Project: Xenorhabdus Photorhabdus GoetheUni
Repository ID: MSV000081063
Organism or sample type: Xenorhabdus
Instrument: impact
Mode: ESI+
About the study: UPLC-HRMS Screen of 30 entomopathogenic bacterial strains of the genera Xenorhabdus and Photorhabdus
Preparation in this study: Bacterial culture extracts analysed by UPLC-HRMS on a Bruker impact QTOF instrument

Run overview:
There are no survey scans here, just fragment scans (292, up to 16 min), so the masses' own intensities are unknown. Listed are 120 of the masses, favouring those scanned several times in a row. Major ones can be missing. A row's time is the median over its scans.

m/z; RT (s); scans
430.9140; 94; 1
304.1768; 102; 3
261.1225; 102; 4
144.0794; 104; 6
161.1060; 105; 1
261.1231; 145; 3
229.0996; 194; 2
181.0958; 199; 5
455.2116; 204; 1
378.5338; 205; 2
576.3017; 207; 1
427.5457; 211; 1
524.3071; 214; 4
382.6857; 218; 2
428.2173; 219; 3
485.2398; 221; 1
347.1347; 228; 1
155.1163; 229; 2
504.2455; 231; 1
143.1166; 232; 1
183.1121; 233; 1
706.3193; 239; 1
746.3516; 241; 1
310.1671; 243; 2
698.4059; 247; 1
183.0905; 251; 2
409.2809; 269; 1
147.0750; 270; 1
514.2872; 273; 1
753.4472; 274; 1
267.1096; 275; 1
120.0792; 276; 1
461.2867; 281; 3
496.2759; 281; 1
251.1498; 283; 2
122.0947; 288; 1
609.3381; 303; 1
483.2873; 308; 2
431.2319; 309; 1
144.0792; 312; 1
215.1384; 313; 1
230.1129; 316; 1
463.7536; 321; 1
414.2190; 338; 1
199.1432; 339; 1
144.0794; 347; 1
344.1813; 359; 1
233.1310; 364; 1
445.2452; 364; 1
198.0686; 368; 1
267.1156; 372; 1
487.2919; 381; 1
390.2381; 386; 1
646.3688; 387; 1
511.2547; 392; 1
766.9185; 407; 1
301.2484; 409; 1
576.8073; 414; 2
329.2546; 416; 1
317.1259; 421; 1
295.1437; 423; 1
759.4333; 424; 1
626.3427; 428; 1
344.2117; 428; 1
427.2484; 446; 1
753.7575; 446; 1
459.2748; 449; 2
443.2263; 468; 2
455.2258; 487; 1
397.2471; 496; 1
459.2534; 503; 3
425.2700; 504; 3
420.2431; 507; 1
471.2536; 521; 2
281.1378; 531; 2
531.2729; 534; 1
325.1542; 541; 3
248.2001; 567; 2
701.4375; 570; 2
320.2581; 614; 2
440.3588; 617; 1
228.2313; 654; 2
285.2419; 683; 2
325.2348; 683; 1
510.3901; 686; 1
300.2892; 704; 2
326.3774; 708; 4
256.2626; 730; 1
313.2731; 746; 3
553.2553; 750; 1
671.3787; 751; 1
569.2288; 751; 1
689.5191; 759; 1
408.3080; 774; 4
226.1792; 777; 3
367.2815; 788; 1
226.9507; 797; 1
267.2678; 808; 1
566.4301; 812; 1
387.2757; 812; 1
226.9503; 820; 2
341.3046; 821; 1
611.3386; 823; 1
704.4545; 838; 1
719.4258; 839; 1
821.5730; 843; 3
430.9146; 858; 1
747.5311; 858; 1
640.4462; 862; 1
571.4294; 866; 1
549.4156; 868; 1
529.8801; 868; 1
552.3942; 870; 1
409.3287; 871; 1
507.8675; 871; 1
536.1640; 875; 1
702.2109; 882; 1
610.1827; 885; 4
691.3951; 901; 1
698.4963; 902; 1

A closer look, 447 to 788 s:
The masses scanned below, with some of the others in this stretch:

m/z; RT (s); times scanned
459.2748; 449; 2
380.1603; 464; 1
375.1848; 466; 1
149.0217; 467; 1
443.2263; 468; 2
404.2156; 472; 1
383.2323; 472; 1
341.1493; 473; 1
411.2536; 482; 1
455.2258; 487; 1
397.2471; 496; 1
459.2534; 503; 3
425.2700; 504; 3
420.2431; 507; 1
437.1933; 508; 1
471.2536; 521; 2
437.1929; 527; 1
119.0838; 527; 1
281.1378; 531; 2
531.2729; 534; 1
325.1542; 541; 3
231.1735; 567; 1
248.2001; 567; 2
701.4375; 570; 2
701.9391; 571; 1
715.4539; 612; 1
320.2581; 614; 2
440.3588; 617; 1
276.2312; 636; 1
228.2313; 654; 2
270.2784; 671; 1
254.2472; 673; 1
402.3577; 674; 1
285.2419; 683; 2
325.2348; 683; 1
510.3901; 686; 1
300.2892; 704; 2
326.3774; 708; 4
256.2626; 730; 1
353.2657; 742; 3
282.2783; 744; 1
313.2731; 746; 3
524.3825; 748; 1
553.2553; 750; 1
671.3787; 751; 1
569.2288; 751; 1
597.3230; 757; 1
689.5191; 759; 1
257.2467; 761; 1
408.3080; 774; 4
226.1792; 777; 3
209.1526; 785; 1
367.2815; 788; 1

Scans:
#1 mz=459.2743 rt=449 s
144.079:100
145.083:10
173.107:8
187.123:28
Formula candidates: C28H35N4O2+, score 0.21. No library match.

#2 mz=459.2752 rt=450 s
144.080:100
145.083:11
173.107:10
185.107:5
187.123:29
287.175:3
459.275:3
Formula candidates: C28H35N4O2+, score 0.09. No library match.

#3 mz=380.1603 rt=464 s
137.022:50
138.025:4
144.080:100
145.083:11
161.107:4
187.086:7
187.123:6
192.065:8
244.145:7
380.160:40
Ion C21H22N3O4+, likely [M+H]+ of C21H21N3O4; structure open. (p = 0.86).
Candidates for C21H21N3O4 [M+H]+, with the chance of each:
CC1OC(c2cccc(O)c2O)=NC1C(=O)NCCc1c[nH]c2ccccc12 (in silico) 13%
other 87%
Peaks:
380.160 = precursor
244.145 = C14H18N3O+
192.065 = C10H10NO3+
187.123 = C12H15N2+
187.086 = C11H11N2O+
137.022 = C7H5O3+

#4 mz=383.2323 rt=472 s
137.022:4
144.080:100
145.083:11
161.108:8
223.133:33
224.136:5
Formula candidates: C23H31N2O3+, score 0.69; C20H35N2O3S+, score 0.31. Top candidate: [M+H]+ of C23H30N2O3. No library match.

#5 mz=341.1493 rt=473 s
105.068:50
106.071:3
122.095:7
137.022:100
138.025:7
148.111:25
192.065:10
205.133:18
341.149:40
Ion C19H21N2O4+, likely [M+H]+ of C19H20N2O4; structure open. (p = 0.95). Likely class: Carboxylic acids and derivatives.
Peaks:
341.149 = precursor
205.133 = C12H17N2O+
192.065 = C10H10NO3+
148.111 = C10H14N+
137.022 = C7H5O3+
122.095 = C8H12N+
105.068 = C8H9+

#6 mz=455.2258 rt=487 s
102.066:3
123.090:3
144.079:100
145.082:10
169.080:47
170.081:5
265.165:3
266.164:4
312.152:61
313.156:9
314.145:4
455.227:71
Formula candidates: C24H31N4O5+, score 0.11. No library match.

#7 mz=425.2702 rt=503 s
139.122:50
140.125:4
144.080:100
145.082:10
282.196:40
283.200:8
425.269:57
Ion formula C28H33N4+; adduct and structure open. (p = 0.90).
Candidates for C28H33N4 [M]+, with the chance of each:
CCCc1n(CCc2c[nH]c3ccccc23)c(C)c(C)[n+]1CCc1c[nH]c2ccccc12 20%
other 80%
Peaks:
425.269 = precursor
282.196 = C18H24N3+
139.122 = C8H15N2+

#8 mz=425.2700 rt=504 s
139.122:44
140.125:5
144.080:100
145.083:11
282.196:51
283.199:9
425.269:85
Ion formula C28H33N4+; adduct and structure open. (p = 0.90). Likely class: Indoles and derivatives.
Candidates for C28H33N4 [M]+, with the chance of each:
CCCc1n(CCc2c[nH]c3ccccc23)c(C)c(C)[n+]1CCc1c[nH]c2ccccc12 20%
other 80%
Peaks:
425.269 = precursor
282.196 = C18H24N3+
139.122 = C8H15N2+

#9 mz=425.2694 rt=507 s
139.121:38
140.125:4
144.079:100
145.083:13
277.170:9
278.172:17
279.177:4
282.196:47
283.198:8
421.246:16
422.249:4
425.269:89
Ion formula C28H33N4+; adduct and structure open. (p = 0.90).
Candidates for C28H33N4 [M]+, with the chance of each:
CCCc1n(CCc2c[nH]c3ccccc23)c(C)c(C)[n+]1CCc1c[nH]c2ccccc12 20%
other 80%
Peaks:
425.269 = precursor
282.196 = C18H24N3+
277.170 = C19H21N2+
139.121 = C8H15N2+

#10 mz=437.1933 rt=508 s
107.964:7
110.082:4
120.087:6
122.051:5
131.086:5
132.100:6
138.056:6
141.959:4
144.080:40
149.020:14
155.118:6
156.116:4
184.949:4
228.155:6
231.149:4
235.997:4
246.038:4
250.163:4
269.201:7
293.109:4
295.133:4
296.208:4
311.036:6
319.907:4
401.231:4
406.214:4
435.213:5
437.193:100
Tentative composition C24H30NaO6+. Another ion of the same compound would help confirm this.

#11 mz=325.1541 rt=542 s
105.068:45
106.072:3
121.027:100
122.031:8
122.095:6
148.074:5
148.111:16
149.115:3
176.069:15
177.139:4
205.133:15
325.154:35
Ion C19H21N2O3+, likely [M+H]+ of C19H20N2O3; structure open. (p = 0.95). Likely class: Carboxylic acids and derivatives.
Candidates for C19H20N2O3 [M+H]+, with the chance of each:
CC1OC(c2ccccc2O)=NC1C(=O)NCCc1ccccc1 50%
other 50%
Peaks:
325.154 = precursor
205.133 = C12H17N2O+
177.139 = C11H17N2+
176.069 = C10H10NO2+
148.111 = C10H14N+
148.074 = C9H10NO+
122.095 = C8H12N+
121.027 = C7H5O2+
105.068 = C8H9+

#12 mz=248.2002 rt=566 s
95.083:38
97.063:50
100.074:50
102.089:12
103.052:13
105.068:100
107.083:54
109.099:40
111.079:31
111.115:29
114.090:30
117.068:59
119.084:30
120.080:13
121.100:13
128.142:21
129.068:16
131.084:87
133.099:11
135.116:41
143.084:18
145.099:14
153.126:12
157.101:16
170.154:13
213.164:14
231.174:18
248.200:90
Tentatively 10-phenyldecanamide, NC(=O)CCCCCCCCCc1ccccc1 (C16H25NO, [M+H]+). (p = 0.65). Likely class: Benzene and substituted derivatives.
Candidates for C16H25NO [M+H]+, with the chance of each:
10-phenyldecanamide, NC(=O)CCCCCCCCCc1ccccc1 65%
other 35%
Peaks:
248.200 = precursor
231.174 = C16H23O+ (NH3 lost)
170.154 = C10H20NO+ (C6H6 lost)
153.126 = C10H17O+ (C6H9N lost)
145.099 = C11H13+
135.116 = C10H15+
133.099 = C10H13+
131.084 = C10H11+
129.068 = C10H9+
128.142 = C8H18N+
121.100 = C9H13+
120.080 = C8H10N+
119.084 = C9H11+
117.068 = C9H9+
114.090 = C6H12NO+
111.115 = C8H15+
111.079 = C7H11O+
109.099 = C8H13+
107.083 = C8H11+
105.068 = C8H9+
103.052 = C8H7+
102.089 = C5H12NO+
100.074 = C5H10NO+
97.063 = C6H9O+
95.083 = C7H11+

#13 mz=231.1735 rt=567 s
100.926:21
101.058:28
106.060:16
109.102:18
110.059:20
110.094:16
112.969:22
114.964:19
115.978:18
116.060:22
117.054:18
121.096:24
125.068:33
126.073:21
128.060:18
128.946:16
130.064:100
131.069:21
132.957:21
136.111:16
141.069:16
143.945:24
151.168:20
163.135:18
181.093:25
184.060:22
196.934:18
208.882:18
Elutes with scan 12, and together they fit one molecule, C16H25NO, as [M+H]+ there and [M+H-NH3]+ here. The ion is then C16H23O+.

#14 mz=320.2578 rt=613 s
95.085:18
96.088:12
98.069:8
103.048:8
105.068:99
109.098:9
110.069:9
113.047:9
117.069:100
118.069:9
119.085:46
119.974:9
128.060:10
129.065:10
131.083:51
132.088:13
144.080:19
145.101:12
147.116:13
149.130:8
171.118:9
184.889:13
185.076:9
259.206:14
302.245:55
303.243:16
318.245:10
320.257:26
Ion formula C20H34NO2+; adduct and structure open. (p = 0.99).
Peaks:
320.257 = precursor
302.245 = C20H32NO+ (H2O lost)
149.130 = C11H17+
147.116 = C11H15+
145.101 = C11H13+
131.083 = C10H11+
119.085 = C9H11+
117.069 = C9H9+
109.098 = C8H13+
105.068 = C8H9+
95.085 = C7H11+

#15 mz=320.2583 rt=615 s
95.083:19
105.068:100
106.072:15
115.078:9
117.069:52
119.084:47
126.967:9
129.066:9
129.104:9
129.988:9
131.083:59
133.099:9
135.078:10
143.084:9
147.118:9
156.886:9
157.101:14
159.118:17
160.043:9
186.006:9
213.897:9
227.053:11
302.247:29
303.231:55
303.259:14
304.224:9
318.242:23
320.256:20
A weak lead: NAE 18:4, C20H33NO2, [M+H]+. (p = 0.55).
Peaks:
320.256 = precursor
304.224 = C19H30NO2+ (CH4 lost)
303.231 = C20H31O2+ (NH3 lost)
302.247 = C20H32NO+ (H2O lost)
157.101 = C12H13+
143.084 = C11H11+
135.078 = C9H11O+
133.099 = C10H13+
131.083 = C10H11+
119.084 = C9H11+
117.069 = C9H9+
105.068 = C8H9+
95.083 = C7H11+

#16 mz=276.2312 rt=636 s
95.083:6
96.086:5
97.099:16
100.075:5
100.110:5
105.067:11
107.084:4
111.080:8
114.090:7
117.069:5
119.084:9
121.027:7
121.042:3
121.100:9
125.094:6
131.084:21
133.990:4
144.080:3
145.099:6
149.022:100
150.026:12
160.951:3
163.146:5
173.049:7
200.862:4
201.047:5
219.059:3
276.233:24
Ion formula C18H30NO+; adduct and structure open. A better scan would help confirm this. Some main peaks are unassigned, so the spectrum may be mixed.

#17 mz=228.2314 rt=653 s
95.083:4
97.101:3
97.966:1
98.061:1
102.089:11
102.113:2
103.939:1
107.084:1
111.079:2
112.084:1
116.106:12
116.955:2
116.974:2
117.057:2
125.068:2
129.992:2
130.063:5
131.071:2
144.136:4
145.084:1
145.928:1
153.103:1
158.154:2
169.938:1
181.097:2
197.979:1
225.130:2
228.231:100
Tentative composition C14H30NO+. (p = 0.68).
Candidates for C14H29NO [M+H]+, with the chance of each:
Tetradecanamide, CCCCCCCCCCCCCC(N)=O 26%
NN-Dimethyllauramide, CCCCCCCCCCCC(=O)N(C)C 8%
other 66%
Peaks:
228.231 = precursor
158.154 = C9H20NO+ (C5H10 lost)
144.136 = C8H18NO+ (C6H12 lost)
116.106 = C6H14NO+
111.079 = C7H11O+
107.084 = C8H11+
102.089 = C5H12NO+
97.101 = C7H13+
95.083 = C7H11+

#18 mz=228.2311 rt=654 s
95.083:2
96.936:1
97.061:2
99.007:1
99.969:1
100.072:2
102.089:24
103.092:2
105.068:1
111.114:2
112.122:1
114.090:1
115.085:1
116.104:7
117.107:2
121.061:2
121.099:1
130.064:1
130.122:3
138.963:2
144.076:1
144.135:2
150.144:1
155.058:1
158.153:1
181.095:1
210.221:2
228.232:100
Ion C14H30NO+, likely [M+H]+ of C14H29NO; structure open. (p = 0.96).
Candidates for C14H29NO [M+H]+, with the chance of each:
NN-Dimethyllauramide, CCCCCCCCCCCC(=O)N(C)C 48%
Tetradecanamide, CCCCCCCCCCCCCC(N)=O 5%
other 47%
Peaks:
228.232 = precursor
210.221 = C14H28N+ (H2O lost)
158.153 = C9H20NO+ (C5H10 lost)
144.135 = C8H18NO+ (C6H12 lost)
130.122 = C7H16NO+ (C7H14 lost)
121.099 = C9H13+
116.104 = C6H14NO+
114.090 = C6H12NO+
102.089 = C5H12NO+
95.083 = C7H11+

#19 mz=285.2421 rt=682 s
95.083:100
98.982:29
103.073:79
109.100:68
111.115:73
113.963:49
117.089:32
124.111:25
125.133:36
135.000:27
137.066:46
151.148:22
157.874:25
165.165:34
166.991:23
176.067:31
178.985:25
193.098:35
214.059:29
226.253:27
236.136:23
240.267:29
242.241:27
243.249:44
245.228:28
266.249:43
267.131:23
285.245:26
Tentative composition C17H33O3+.

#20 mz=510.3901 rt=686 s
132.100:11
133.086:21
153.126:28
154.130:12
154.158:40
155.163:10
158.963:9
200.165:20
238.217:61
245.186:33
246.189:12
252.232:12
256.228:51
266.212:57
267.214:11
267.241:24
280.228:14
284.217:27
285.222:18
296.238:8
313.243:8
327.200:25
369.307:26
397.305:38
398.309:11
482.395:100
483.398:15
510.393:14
Ion C28H52N3O5+, likely [M+H]+ of C28H51N3O5; structure open. (p = 0.97). Likely class: Peptidomimetics.
Peaks:
482.395 = C27H52N3O4+ (CO lost)
369.307 = C21H41N2O3+
313.243 = C17H33N2O3+
284.217 = C16H30NO3+
267.241 = C16H31N2O+
266.212 = C16H28NO2+
252.232 = C16H30NO+
238.217 = C15H28NO+
154.158 = C10H20N+
153.126 = C10H17O+
132.100 = C6H14NO2+

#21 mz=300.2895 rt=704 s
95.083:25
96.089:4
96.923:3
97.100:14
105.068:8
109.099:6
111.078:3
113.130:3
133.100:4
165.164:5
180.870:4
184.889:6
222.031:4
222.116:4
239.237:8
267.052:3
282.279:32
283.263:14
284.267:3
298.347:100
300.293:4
Ion C18H38NO2+, likely [M+H]+ of C18H37NO2; structure open.

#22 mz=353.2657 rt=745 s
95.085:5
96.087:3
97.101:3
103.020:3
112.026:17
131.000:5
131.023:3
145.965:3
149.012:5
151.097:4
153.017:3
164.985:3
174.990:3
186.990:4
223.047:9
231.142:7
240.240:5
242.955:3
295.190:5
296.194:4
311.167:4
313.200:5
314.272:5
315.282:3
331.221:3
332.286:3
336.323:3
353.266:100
Tentative composition C19H38NaO4+. Another ion of the same compound would help confirm this.

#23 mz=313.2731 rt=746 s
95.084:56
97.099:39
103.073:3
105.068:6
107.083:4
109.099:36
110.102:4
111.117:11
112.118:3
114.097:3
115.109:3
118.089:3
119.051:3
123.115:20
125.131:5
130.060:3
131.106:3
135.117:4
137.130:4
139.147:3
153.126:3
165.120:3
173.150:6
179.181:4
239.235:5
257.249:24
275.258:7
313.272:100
Likely the lipid MG 16:0 (C19H38O4, [M+H-H2O]+). (p = 0.72).
Peaks:
313.272 = precursor
275.258 = C16H35O3+ (C3H2 lost)
239.235 = C16H31O+ (C3H6O2 lost)
153.126 = C10H17O+
139.147 = C10H19+
137.130 = C10H17+
135.117 = C10H15+
131.106 = C7H15O2+
125.131 = C9H17+
123.115 = C9H15+
115.109 = C7H15O+
111.117 = C8H15+
109.099 = C8H13+
107.083 = C8H11+
105.068 = C8H9+
103.073 = C5H11O2+
97.099 = C7H13+
95.084 = C7H11+

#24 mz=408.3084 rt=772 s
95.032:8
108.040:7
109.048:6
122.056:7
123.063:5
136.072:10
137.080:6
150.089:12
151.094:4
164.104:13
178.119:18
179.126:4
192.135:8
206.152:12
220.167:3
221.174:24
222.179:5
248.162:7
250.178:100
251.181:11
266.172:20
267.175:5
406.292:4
Formula candidates: C24H42NO4+, score 0.89. Top candidate: [M+H]+ of C24H41NO4. Assuming C24H42NO4+: fragments: 266.172 C15H24NO3+, 250.178 C15H24NO2+, 248.162 C15H22NO2+, 221.174 C11H25O4+, 206.152 C13H20NO+, 192.135 C12H18NO+, 178.119 C11H16NO+, 164.104 C10H14NO+, 150.089 C9H12NO+, 137.080 C5H13O4+, 123.063 C4H11O4+, 109.048 C3H9O4+, 95.032 C2H7O4+. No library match.

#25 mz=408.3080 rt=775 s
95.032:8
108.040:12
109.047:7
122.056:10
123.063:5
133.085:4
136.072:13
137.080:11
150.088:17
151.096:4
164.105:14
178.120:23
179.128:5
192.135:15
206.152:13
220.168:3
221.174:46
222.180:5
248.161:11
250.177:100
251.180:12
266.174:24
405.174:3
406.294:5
Formula candidates: C24H42NO4+, score 0.89. Top candidate: [M+H]+ of C24H41NO4. Assuming C24H42NO4+: assigned ions: 266.174 C15H24NO3+, 250.177 C15H24NO2+, 248.161 C15H22NO2+, 221.174 C11H25O4+, 206.152 C13H20NO+, 192.135 C12H18NO+, 179.128 C8H19O4+, 178.120 C11H16NO+, 164.105 C10H14NO+, 151.096 C6H15O4+, 137.080 C5H13O4+, 123.063 C4H11O4+, 109.047 C3H9O4+, 95.032 C2H7O4+. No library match.

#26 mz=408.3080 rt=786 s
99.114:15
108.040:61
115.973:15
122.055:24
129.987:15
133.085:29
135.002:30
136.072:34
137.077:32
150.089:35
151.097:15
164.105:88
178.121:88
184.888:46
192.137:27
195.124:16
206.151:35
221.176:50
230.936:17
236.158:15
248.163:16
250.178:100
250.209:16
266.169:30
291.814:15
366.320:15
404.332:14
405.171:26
Formula candidates: C24H42NO4+, score 0.51. Assuming C24H42NO4+: assigned ions: 250.178 C15H24NO2+, 248.163 C15H22NO2+, 206.151 C13H20NO+, 192.137 C12H18NO+, 178.121 C11H16NO+, 164.105 C10H14NO+, 150.089 C9H12NO+. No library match.

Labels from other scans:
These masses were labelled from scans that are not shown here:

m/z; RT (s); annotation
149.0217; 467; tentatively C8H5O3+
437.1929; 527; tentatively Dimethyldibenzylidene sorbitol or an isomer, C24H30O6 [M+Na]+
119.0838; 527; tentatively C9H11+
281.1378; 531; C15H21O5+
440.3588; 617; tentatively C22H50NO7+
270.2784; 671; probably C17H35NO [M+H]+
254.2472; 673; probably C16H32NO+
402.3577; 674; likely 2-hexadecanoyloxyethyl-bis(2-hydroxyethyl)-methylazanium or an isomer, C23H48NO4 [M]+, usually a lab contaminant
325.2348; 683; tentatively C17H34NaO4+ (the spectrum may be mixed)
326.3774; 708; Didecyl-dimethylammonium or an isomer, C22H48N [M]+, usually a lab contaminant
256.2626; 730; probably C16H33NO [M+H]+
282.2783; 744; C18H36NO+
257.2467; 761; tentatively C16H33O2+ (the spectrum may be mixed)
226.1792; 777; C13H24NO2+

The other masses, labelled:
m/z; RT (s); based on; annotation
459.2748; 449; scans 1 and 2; unassigned
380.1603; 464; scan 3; probably C21H21N3O4 [M+H]+
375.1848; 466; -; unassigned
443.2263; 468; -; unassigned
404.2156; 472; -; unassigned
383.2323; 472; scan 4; unassigned
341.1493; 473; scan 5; probably C19H20N2O4 [M+H]+
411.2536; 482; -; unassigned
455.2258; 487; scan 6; unassigned
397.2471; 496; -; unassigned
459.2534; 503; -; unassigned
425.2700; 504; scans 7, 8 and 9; C28H33N4+
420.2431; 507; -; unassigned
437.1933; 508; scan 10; tentatively C24H30NaO6+
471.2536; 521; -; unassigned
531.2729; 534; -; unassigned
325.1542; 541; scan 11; probably C19H20N2O3 [M+H]+
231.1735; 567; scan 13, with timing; probably [M+H-NH3]+ of the molecule that gives 248.2001 (tentatively 10-phenyldecanamide)
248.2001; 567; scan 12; tentatively 10-phenyldecanamide, C16H25NO [M+H]+
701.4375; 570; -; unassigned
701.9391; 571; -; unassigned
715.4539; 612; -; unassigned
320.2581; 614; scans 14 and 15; tentatively NAE 18:4, C20H33NO2 [M+H]+
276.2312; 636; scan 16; probably C18H30NO+ (the spectrum may be mixed)
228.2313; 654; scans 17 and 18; probably C14H29NO [M+H]+
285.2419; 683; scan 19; tentatively C17H33O3+
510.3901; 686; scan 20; probably C28H51N3O5 [M+H]+
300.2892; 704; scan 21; probably C18H37NO2 [M+H]+
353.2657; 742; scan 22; tentatively C19H38NaO4+
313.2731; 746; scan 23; likely MG 16:0, C19H38O4 [M+H-H2O]+
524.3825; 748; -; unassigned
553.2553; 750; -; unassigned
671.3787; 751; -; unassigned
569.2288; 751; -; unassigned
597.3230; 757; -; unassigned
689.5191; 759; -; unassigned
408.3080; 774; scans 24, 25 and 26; unassigned
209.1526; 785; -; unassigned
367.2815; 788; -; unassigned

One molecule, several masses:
- At 567 s, 2 masses probably come from one molecule, tentatively 10-phenyldecanamide (C16H25NO): 248.2001 [M+H]+ and 231.1735 [M+H-NH3]+.